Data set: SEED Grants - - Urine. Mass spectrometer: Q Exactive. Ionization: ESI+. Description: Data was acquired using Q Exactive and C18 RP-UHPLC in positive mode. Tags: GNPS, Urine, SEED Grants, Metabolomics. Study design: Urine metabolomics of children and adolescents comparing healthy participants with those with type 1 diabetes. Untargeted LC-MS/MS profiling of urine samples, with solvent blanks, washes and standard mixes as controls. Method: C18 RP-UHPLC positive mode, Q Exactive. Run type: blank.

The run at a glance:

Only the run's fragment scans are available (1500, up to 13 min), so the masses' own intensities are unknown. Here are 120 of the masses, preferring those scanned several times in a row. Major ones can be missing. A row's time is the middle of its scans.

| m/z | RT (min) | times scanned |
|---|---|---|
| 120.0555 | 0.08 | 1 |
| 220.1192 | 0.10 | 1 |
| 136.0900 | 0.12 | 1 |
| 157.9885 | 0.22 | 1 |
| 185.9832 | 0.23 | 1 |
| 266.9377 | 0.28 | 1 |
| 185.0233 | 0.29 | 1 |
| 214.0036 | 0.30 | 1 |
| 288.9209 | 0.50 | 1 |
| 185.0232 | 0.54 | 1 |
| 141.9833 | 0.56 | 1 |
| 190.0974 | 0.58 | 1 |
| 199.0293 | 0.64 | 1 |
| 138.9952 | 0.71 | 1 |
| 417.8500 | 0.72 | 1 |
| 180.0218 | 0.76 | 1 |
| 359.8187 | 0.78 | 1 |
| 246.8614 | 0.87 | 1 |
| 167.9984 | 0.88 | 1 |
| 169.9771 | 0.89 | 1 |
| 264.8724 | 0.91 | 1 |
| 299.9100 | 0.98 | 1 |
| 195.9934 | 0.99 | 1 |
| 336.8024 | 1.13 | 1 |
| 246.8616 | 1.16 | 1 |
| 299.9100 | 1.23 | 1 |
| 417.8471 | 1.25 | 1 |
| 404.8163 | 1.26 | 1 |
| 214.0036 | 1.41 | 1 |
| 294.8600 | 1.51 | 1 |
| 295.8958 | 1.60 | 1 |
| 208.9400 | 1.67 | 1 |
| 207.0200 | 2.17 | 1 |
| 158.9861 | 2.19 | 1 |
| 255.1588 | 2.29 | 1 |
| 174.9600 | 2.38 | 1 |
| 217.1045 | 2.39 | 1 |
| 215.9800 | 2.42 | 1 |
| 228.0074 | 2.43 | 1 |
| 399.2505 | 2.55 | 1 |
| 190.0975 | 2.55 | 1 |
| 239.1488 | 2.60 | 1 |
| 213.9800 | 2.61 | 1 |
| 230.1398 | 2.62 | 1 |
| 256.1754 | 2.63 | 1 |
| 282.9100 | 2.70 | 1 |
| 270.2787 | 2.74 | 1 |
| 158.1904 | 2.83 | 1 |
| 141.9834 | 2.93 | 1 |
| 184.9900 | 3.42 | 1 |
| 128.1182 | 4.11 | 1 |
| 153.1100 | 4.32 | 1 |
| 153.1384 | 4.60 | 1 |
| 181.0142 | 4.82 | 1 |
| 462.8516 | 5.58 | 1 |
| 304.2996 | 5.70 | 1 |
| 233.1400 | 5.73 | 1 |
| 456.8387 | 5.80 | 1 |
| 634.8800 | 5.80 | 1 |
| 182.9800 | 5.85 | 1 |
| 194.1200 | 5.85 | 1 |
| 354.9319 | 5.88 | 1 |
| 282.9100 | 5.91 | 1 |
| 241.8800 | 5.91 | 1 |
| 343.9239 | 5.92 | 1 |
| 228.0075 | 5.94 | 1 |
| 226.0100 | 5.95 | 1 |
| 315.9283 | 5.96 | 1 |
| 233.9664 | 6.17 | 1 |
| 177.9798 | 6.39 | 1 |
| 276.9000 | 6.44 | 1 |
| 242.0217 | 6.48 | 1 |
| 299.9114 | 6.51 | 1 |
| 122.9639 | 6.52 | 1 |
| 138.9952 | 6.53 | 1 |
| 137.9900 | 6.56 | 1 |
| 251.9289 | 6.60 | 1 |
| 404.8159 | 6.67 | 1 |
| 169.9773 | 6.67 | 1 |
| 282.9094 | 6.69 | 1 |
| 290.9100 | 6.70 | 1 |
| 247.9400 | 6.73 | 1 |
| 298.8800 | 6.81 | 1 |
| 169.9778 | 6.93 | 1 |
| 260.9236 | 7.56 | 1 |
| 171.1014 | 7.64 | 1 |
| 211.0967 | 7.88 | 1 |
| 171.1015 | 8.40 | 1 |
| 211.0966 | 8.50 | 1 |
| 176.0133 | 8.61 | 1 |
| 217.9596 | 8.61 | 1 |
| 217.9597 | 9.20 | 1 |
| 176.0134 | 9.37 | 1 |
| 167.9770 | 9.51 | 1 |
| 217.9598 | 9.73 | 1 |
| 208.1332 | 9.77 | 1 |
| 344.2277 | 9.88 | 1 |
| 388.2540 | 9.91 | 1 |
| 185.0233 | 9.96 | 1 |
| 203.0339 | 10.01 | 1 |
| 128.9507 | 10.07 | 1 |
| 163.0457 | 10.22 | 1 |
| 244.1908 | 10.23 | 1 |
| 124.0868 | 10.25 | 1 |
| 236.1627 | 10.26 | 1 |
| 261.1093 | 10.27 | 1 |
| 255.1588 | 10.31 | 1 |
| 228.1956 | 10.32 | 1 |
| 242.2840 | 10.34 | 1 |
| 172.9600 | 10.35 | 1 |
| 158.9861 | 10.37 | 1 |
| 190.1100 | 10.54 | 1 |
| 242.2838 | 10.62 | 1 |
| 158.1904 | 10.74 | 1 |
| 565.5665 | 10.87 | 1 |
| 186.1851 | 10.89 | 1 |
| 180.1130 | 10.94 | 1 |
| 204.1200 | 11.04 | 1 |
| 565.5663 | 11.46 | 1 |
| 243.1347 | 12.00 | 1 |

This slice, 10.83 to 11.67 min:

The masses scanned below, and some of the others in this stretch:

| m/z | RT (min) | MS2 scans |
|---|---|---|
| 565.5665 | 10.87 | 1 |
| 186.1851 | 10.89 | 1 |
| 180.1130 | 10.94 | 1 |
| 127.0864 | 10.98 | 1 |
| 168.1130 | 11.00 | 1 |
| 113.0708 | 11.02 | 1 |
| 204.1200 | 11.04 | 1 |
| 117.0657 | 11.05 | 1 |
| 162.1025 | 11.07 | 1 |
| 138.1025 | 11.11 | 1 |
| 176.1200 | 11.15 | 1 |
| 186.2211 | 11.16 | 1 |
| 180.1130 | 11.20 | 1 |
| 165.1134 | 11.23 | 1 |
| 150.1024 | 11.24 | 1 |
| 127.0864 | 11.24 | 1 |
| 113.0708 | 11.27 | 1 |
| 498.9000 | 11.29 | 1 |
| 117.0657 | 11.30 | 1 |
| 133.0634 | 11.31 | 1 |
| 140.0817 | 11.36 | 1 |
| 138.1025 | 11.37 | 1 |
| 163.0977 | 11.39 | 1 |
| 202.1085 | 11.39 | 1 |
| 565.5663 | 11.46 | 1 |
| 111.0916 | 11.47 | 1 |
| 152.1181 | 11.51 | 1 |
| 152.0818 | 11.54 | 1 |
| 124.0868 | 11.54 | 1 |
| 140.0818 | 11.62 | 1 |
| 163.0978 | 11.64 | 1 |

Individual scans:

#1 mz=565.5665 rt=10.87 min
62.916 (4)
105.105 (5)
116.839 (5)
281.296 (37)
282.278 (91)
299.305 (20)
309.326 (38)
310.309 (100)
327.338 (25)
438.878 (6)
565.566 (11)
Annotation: Composition C36H73N2O2+; not identified further.
Peak assignments: 281.296 = C18H37N2+ | 282.278 = C18H36NO+ | 299.305 = C18H39N2O+ | 309.326 = C20H41N2+ | 327.338 = C20H43N2O+ | 565.566 = C36H73N2O2+ (precursor)

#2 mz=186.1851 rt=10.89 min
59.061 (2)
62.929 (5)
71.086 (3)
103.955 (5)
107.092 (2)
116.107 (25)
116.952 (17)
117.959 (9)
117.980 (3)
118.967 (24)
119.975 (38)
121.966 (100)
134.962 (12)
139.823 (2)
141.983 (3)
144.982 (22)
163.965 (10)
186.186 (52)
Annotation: Likely formula C11H23NO ([M+H]+, ion C11H24NO+). Much of the strong signal is not assigned to this ion.

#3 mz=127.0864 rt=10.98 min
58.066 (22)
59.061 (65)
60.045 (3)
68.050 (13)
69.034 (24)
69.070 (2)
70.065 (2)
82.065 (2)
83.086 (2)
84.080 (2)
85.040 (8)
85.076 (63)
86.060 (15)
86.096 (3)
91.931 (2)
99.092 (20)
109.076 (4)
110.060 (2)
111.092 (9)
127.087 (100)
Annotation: Composition C6H11N2O+; not identified further.
Peak assignments: 58.066 = C3H8N+ | 59.061 = C2H7N2+ | 60.045 = C2H6NO+ | 68.050 = C4H6N+ | 69.034 = C4H5O+ | 85.040 = C3H5N2O+ | 85.076 = C4H9N2+ | 86.060 = C4H8NO+ | 99.092 = C5H11N2+ | 109.076 = C6H9N2+ | 127.087 = C6H11N2O+ (precursor)

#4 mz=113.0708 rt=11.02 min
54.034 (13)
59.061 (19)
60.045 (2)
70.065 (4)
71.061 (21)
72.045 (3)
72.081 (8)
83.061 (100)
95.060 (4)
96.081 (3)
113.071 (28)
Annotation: Composition C5H9N2O+; not identified further.
Peak assignments: 54.034 = C3H4N+ | 59.061 = C2H7N2+ | 70.065 = C4H8N+ | 71.061 = C3H7N2+ | 83.061 = C4H7N2+ | 95.060 = C5H7N2+ | 113.071 = C5H9N2O+ (precursor)

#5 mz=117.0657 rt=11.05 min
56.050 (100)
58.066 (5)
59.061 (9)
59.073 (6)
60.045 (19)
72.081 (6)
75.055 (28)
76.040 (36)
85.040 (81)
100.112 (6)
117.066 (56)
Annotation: Composition C4H9N2O2+; not identified further.
Peak assignments: 56.050 = C3H6N+ | 58.066 = C3H8N+ | 59.061 = C2H7N2+ | 60.045 = C2H6NO+ | 75.055 = C2H7N2O+ | 76.040 = C2H6NO2+ | 85.040 = C3H5N2O+ | 117.066 = C4H9N2O2+ (precursor)

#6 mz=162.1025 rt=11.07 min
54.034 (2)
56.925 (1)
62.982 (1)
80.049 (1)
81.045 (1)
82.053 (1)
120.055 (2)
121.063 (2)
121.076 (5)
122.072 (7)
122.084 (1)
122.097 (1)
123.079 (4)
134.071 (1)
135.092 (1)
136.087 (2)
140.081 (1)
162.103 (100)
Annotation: Composition C9H12N3+; not identified further.
Peak assignments: 54.034 = C3H4N+ | 80.049 = C5H6N+ | 81.045 = C4H5N2+ | 120.055 = C6H6N3+ | 121.063 = C6H7N3+• | 121.076 = C7H9N2+ | 122.072 = C6H8N3+ | 122.084 = C7H10N2+• | 122.097 = C8H12N+ | 123.079 = C6H9N3+• | 134.071 = C7H8N3+ | 135.092 = C8H11N2+ | 136.087 = C7H10N3+ | 162.103 = C9H12N3+ (precursor)

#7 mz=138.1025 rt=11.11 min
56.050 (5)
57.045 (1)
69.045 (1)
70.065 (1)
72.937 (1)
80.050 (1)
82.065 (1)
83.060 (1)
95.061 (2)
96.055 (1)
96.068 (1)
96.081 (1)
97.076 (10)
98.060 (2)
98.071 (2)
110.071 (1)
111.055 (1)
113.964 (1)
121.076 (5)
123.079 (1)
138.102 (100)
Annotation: Composition C7H12N3+; not identified further.
Peak assignments: 56.050 = C3H6N+ | 57.045 = C2H5N2+ | 69.045 = C3H5N2+ | 70.065 = C4H8N+ | 80.050 = C5H6N+ | 82.065 = C5H8N+ | 83.060 = C4H7N2+ | 95.061 = C5H7N2+ | 96.055 = C4H6N3+ | 96.081 = C6H10N+ | 97.076 = C5H9N2+ | 98.071 = C4H8N3+ | 110.071 = C5H8N3+ | 121.076 = C7H9N2+ | 138.102 = C7H12N3+ (precursor)

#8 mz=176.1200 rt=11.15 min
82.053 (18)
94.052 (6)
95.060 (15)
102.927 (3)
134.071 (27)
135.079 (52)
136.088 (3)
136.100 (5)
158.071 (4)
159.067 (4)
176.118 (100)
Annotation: Likely formula C10H13N3 ([M+H]+, ion C10H14N3+).
Peak assignments: 94.052 = C5H6N2+• | 95.060 = C5H7N2+ | 134.071 = C7H8N3+ | 135.079 = C7H9N3+• | 136.088 = C7H10N3+ | 176.118 = C10H14N3+ (precursor)

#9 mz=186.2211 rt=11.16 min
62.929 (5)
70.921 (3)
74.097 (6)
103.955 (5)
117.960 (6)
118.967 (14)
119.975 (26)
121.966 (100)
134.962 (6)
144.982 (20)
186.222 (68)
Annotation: Ion formula probably C12H28N+. Much of the strong signal is not assigned to this ion.

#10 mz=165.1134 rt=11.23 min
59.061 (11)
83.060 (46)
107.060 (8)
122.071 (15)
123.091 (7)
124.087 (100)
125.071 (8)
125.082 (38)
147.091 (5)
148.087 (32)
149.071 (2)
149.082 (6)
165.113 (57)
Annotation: Composition C8H13N4+; not identified further.
Peak assignments: 59.061 = C2H7N2+ | 83.060 = C4H7N2+ | 107.060 = C6H7N2+ | 122.071 = C6H8N3+ | 123.091 = C7H11N2+ | 124.087 = C6H10N3+ | 125.082 = C5H9N4+ | 148.087 = C8H10N3+ | 149.082 = C7H9N4+ | 165.113 = C8H13N4+ (precursor)

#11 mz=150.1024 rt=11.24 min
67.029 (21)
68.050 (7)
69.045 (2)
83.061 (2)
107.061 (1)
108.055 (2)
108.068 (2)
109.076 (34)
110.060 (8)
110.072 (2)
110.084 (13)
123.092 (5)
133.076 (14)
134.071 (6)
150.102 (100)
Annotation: Composition C8H12N3+; not identified further.
Peak assignments: 67.029 = C3H3N2+ | 68.050 = C4H6N+ | 69.045 = C3H5N2+ | 83.061 = C4H7N2+ | 107.061 = C6H7N2+ | 108.055 = C5H6N3+ | 109.076 = C6H9N2+ | 110.072 = C5H8N3+ | 123.092 = C7H11N2+ | 133.076 = C8H9N2+ | 134.071 = C7H8N3+ | 150.102 = C8H12N3+ (precursor)

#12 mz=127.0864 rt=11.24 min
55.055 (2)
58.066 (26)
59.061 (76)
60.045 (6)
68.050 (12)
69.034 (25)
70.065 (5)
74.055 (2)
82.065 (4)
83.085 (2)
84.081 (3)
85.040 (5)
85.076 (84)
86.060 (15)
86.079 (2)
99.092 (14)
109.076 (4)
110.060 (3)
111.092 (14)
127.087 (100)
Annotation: Composition C6H11N2O+; not identified further.
Peak assignments: 58.066 = C3H8N+ | 59.061 = C2H7N2+ | 60.045 = C2H6NO+ | 68.050 = C4H6N+ | 69.034 = C4H5O+ | 70.065 = C4H8N+ | 82.065 = C5H8N+ | 85.040 = C3H5N2O+ | 85.076 = C4H9N2+ | 86.060 = C4H8NO+ | 99.092 = C5H11N2+ | 109.076 = C6H9N2+ | 110.060 = C6H8NO+ | 127.087 = C6H11N2O+ (precursor)

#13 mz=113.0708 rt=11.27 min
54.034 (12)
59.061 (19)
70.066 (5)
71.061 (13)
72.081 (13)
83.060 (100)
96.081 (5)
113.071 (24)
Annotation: Composition C5H9N2O+; not identified further.
Peak assignments: 54.034 = C3H4N+ | 59.061 = C2H7N2+ | 70.066 = C4H8N+ | 71.061 = C3H7N2+ | 83.060 = C4H7N2+ | 113.071 = C5H9N2O+ (precursor)

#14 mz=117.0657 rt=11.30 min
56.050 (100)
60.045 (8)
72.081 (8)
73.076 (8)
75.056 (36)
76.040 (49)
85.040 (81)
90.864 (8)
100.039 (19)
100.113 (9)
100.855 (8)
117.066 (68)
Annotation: Composition C4H9N2O2+; not identified further.
Peak assignments: 56.050 = C3H6N+ | 60.045 = C2H6NO+ | 73.076 = C3H9N2+ | 75.056 = C2H7N2O+ | 76.040 = C2H6NO2+ | 85.040 = C3H5N2O+ | 100.039 = C4H6NO2+ | 117.066 = C4H9N2O2+ (precursor)

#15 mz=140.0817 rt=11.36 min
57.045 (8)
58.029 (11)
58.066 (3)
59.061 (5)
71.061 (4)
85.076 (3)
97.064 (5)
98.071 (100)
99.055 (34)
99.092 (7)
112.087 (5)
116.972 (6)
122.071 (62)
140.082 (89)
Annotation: Composition C6H10N3O+; not identified further.
Peak assignments: 57.045 = C2H5N2+ | 58.029 = C2H4NO+ | 59.061 = C2H7N2+ | 71.061 = C3H7N2+ | 98.071 = C4H8N3+ | 99.055 = C4H7N2O+ | 112.087 = C5H10N3+ | 122.071 = C6H8N3+ | 140.082 = C6H10N3O+ (precursor)

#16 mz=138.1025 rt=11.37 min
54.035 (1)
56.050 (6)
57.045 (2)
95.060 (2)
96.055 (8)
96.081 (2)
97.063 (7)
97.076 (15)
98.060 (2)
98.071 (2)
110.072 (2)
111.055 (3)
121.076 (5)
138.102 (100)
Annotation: Composition C7H12N3+; not identified further.
Peak assignments: 54.035 = C3H4N+ | 56.050 = C3H6N+ | 57.045 = C2H5N2+ | 95.060 = C5H7N2+ | 96.055 = C4H6N3+ | 96.081 = C6H10N+ | 97.076 = C5H9N2+ | 98.071 = C4H8N3+ | 110.072 = C5H8N3+ | 121.076 = C7H9N2+ | 138.102 = C7H12N3+ (precursor)

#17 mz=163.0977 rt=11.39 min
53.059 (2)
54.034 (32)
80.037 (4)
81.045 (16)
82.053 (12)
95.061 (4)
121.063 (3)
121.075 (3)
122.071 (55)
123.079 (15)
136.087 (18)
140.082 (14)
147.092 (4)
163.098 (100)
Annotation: Composition C8H11N4+; not identified further.
Peak assignments: 54.034 = C3H4N+ | 81.045 = C4H5N2+ | 95.061 = C5H7N2+ | 121.075 = C7H9N2+ | 122.071 = C6H8N3+ | 123.079 = C6H9N3+• | 136.087 = C7H10N3+ | 163.098 = C8H11N4+ (precursor)

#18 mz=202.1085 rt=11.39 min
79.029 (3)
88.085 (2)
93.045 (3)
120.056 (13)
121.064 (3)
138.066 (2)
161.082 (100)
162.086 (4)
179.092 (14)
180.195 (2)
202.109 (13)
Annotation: Composition C10H12N5+; not identified further.
Peak assignments: 120.056 = C6H6N3+ | 161.082 = C8H9N4+ | 202.109 = C10H12N5+ (precursor)

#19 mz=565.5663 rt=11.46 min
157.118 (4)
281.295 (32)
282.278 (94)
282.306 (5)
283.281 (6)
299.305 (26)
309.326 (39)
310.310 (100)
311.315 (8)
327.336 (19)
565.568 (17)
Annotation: [M+H]+ of C36H72N2O2; a weak lead is N-[2-(hexadecanoylamino)ethyl]octadecanamide, CCCCCCCCCCCCCCCCCC(=O)NCCNC(=O)CCCCCCCCCCCCCCC or something close to it.
Peak assignments: 281.295 = C18H37N2+ | 282.278 = C18H36NO+ | 299.305 = C18H39N2O+ | 309.326 = C20H41N2+ | 310.310 = C20H40NO+ | 565.568 = C36H73N2O2+ (precursor)
Candidates for C36H72N2O2 [M+H]+, with the chance of each: N-[2-(hexadecanoylamino)ethyl]octadecanamide, CCCCCCCCCCCCCCCCCC(=O)NCCNC(=O)CCCCCCCCCCCCCCC 43% | not listed 57%

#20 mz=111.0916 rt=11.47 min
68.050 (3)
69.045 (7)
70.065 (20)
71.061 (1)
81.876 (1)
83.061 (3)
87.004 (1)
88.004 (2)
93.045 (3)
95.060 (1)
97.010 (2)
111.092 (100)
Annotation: Composition C6H11N2+; not identified further.
Peak assignments: 68.050 = C4H6N+ | 69.045 = C3H5N2+ | 70.065 = C4H8N+ | 71.061 = C3H7N2+ | 83.061 = C4H7N2+ | 95.060 = C5H7N2+ | 111.092 = C6H11N2+ (precursor)

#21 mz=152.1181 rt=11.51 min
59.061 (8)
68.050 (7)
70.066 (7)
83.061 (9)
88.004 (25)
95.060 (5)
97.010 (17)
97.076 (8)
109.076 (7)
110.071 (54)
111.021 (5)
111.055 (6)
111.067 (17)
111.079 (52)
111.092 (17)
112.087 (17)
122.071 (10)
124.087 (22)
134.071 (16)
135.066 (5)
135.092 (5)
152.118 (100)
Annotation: Composition C8H14N3+; not identified further.
Peak assignments: 59.061 = C2H7N2+ | 68.050 = C4H6N+ | 70.066 = C4H8N+ | 83.061 = C4H7N2+ | 95.060 = C5H7N2+ | 97.076 = C5H9N2+ | 109.076 = C6H9N2+ | 110.071 = C5H8N3+ | 111.092 = C6H11N2+ | 112.087 = C5H10N3+ | 122.071 = C6H8N3+ | 124.087 = C6H10N3+ | 135.092 = C8H11N2+ | 152.118 = C8H14N3+ (precursor)

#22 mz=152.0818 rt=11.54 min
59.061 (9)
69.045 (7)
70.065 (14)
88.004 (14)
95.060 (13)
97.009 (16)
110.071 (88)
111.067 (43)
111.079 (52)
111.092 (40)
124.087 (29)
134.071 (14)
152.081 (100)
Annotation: Composition C7H10N3O+; not identified further.
Peak assignments: 59.061 = C2H7N2+ | 69.045 = C3H5N2+ | 70.065 = C4H8N+ | 95.060 = C5H7N2+ | 110.071 = C5H8N3+ | 124.087 = C6H10N3+ | 134.071 = C7H8N3+ | 152.081 = C7H10N3O+ (precursor)

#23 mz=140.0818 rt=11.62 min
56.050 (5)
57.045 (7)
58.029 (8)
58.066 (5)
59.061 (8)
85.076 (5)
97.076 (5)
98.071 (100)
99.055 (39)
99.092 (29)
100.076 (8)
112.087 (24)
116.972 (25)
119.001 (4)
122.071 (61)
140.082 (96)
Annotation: Composition C6H10N3O+; not identified further.
Peak assignments: 56.050 = C3H6N+ | 57.045 = C2H5N2+ | 58.029 = C2H4NO+ | 58.066 = C3H8N+ | 59.061 = C2H7N2+ | 85.076 = C4H9N2+ | 97.076 = C5H9N2+ | 98.071 = C4H8N3+ | 99.055 = C4H7N2O+ | 112.087 = C5H10N3+ | 122.071 = C6H8N3+ | 140.082 = C6H10N3O+ (precursor)

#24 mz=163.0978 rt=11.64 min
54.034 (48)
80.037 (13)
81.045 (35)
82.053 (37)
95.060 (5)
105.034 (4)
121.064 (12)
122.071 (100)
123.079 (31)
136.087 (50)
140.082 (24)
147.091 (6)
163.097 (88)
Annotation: Composition C8H11N4+; not identified further.
Peak assignments: 54.034 = C3H4N+ | 80.037 = C4H4N2+• | 81.045 = C4H5N2+ | 95.060 = C5H7N2+ | 121.064 = C6H7N3+• | 122.071 = C6H8N3+ | 123.079 = C6H9N3+• | 136.087 = C7H10N3+ | 163.097 = C8H11N4+ (precursor)

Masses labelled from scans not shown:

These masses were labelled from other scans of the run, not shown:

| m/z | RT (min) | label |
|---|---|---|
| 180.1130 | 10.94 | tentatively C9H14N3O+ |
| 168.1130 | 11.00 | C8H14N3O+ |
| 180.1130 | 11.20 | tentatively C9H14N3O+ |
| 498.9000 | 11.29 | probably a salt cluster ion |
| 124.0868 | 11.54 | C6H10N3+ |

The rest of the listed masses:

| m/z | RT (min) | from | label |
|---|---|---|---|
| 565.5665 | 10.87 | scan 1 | C36H73N2O2+ |
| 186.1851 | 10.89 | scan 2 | probably C11H23NO [M+H]+ (the spectrum may be mixed) |
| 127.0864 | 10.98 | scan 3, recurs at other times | C6H11N2O+ (perhaps background, or a peak's tail) |
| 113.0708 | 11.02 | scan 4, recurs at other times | C5H9N2O+ (perhaps background, or a peak's tail) |
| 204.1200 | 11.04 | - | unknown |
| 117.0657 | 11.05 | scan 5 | C4H9N2O2+ |
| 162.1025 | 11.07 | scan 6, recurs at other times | C9H12N3+ (perhaps background, or a peak's tail) |
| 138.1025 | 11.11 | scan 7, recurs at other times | C7H12N3+ (perhaps background, or a peak's tail) |
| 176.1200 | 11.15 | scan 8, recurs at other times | probably C10H13N3 [M+H]+ (perhaps background, or a peak's tail) |
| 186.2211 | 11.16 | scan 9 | tentatively C12H28N+ (the spectrum may be mixed) |
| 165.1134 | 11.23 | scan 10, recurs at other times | C8H13N4+ (perhaps background, or a peak's tail) |
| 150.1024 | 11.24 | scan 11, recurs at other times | C8H12N3+ (perhaps background, or a peak's tail) |
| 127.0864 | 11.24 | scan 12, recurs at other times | C6H11N2O+ (perhaps background, or a peak's tail) |
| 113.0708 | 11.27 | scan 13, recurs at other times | C5H9N2O+ (perhaps background, or a peak's tail) |
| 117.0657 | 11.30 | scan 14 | C4H9N2O2+ |
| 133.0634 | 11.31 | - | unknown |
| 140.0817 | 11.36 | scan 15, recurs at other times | C6H10N3O+ (perhaps background, or a peak's tail) |
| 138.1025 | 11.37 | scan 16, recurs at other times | C7H12N3+ (perhaps background, or a peak's tail) |
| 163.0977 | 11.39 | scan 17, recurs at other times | C8H11N4+ (perhaps background, or a peak's tail) |
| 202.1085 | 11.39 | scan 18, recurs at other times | C10H12N5+ (perhaps background, or a peak's tail) |
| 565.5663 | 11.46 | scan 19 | tentatively N-[2-(hexadecanoylamino)ethyl]octadecanamide or an isomer, C36H72N2O2 [M+H]+, usually a lab contaminant |
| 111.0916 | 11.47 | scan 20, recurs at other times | C6H11N2+ (perhaps background, or a peak's tail) |
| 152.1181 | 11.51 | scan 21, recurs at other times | C8H14N3+ (perhaps background, or a peak's tail) |
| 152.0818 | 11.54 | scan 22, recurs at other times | C7H10N3O+ (perhaps background, or a peak's tail) |
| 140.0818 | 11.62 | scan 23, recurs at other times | C6H10N3O+ (perhaps background, or a peak's tail) |
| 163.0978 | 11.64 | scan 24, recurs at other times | C8H11N4+ (perhaps background, or a peak's tail) |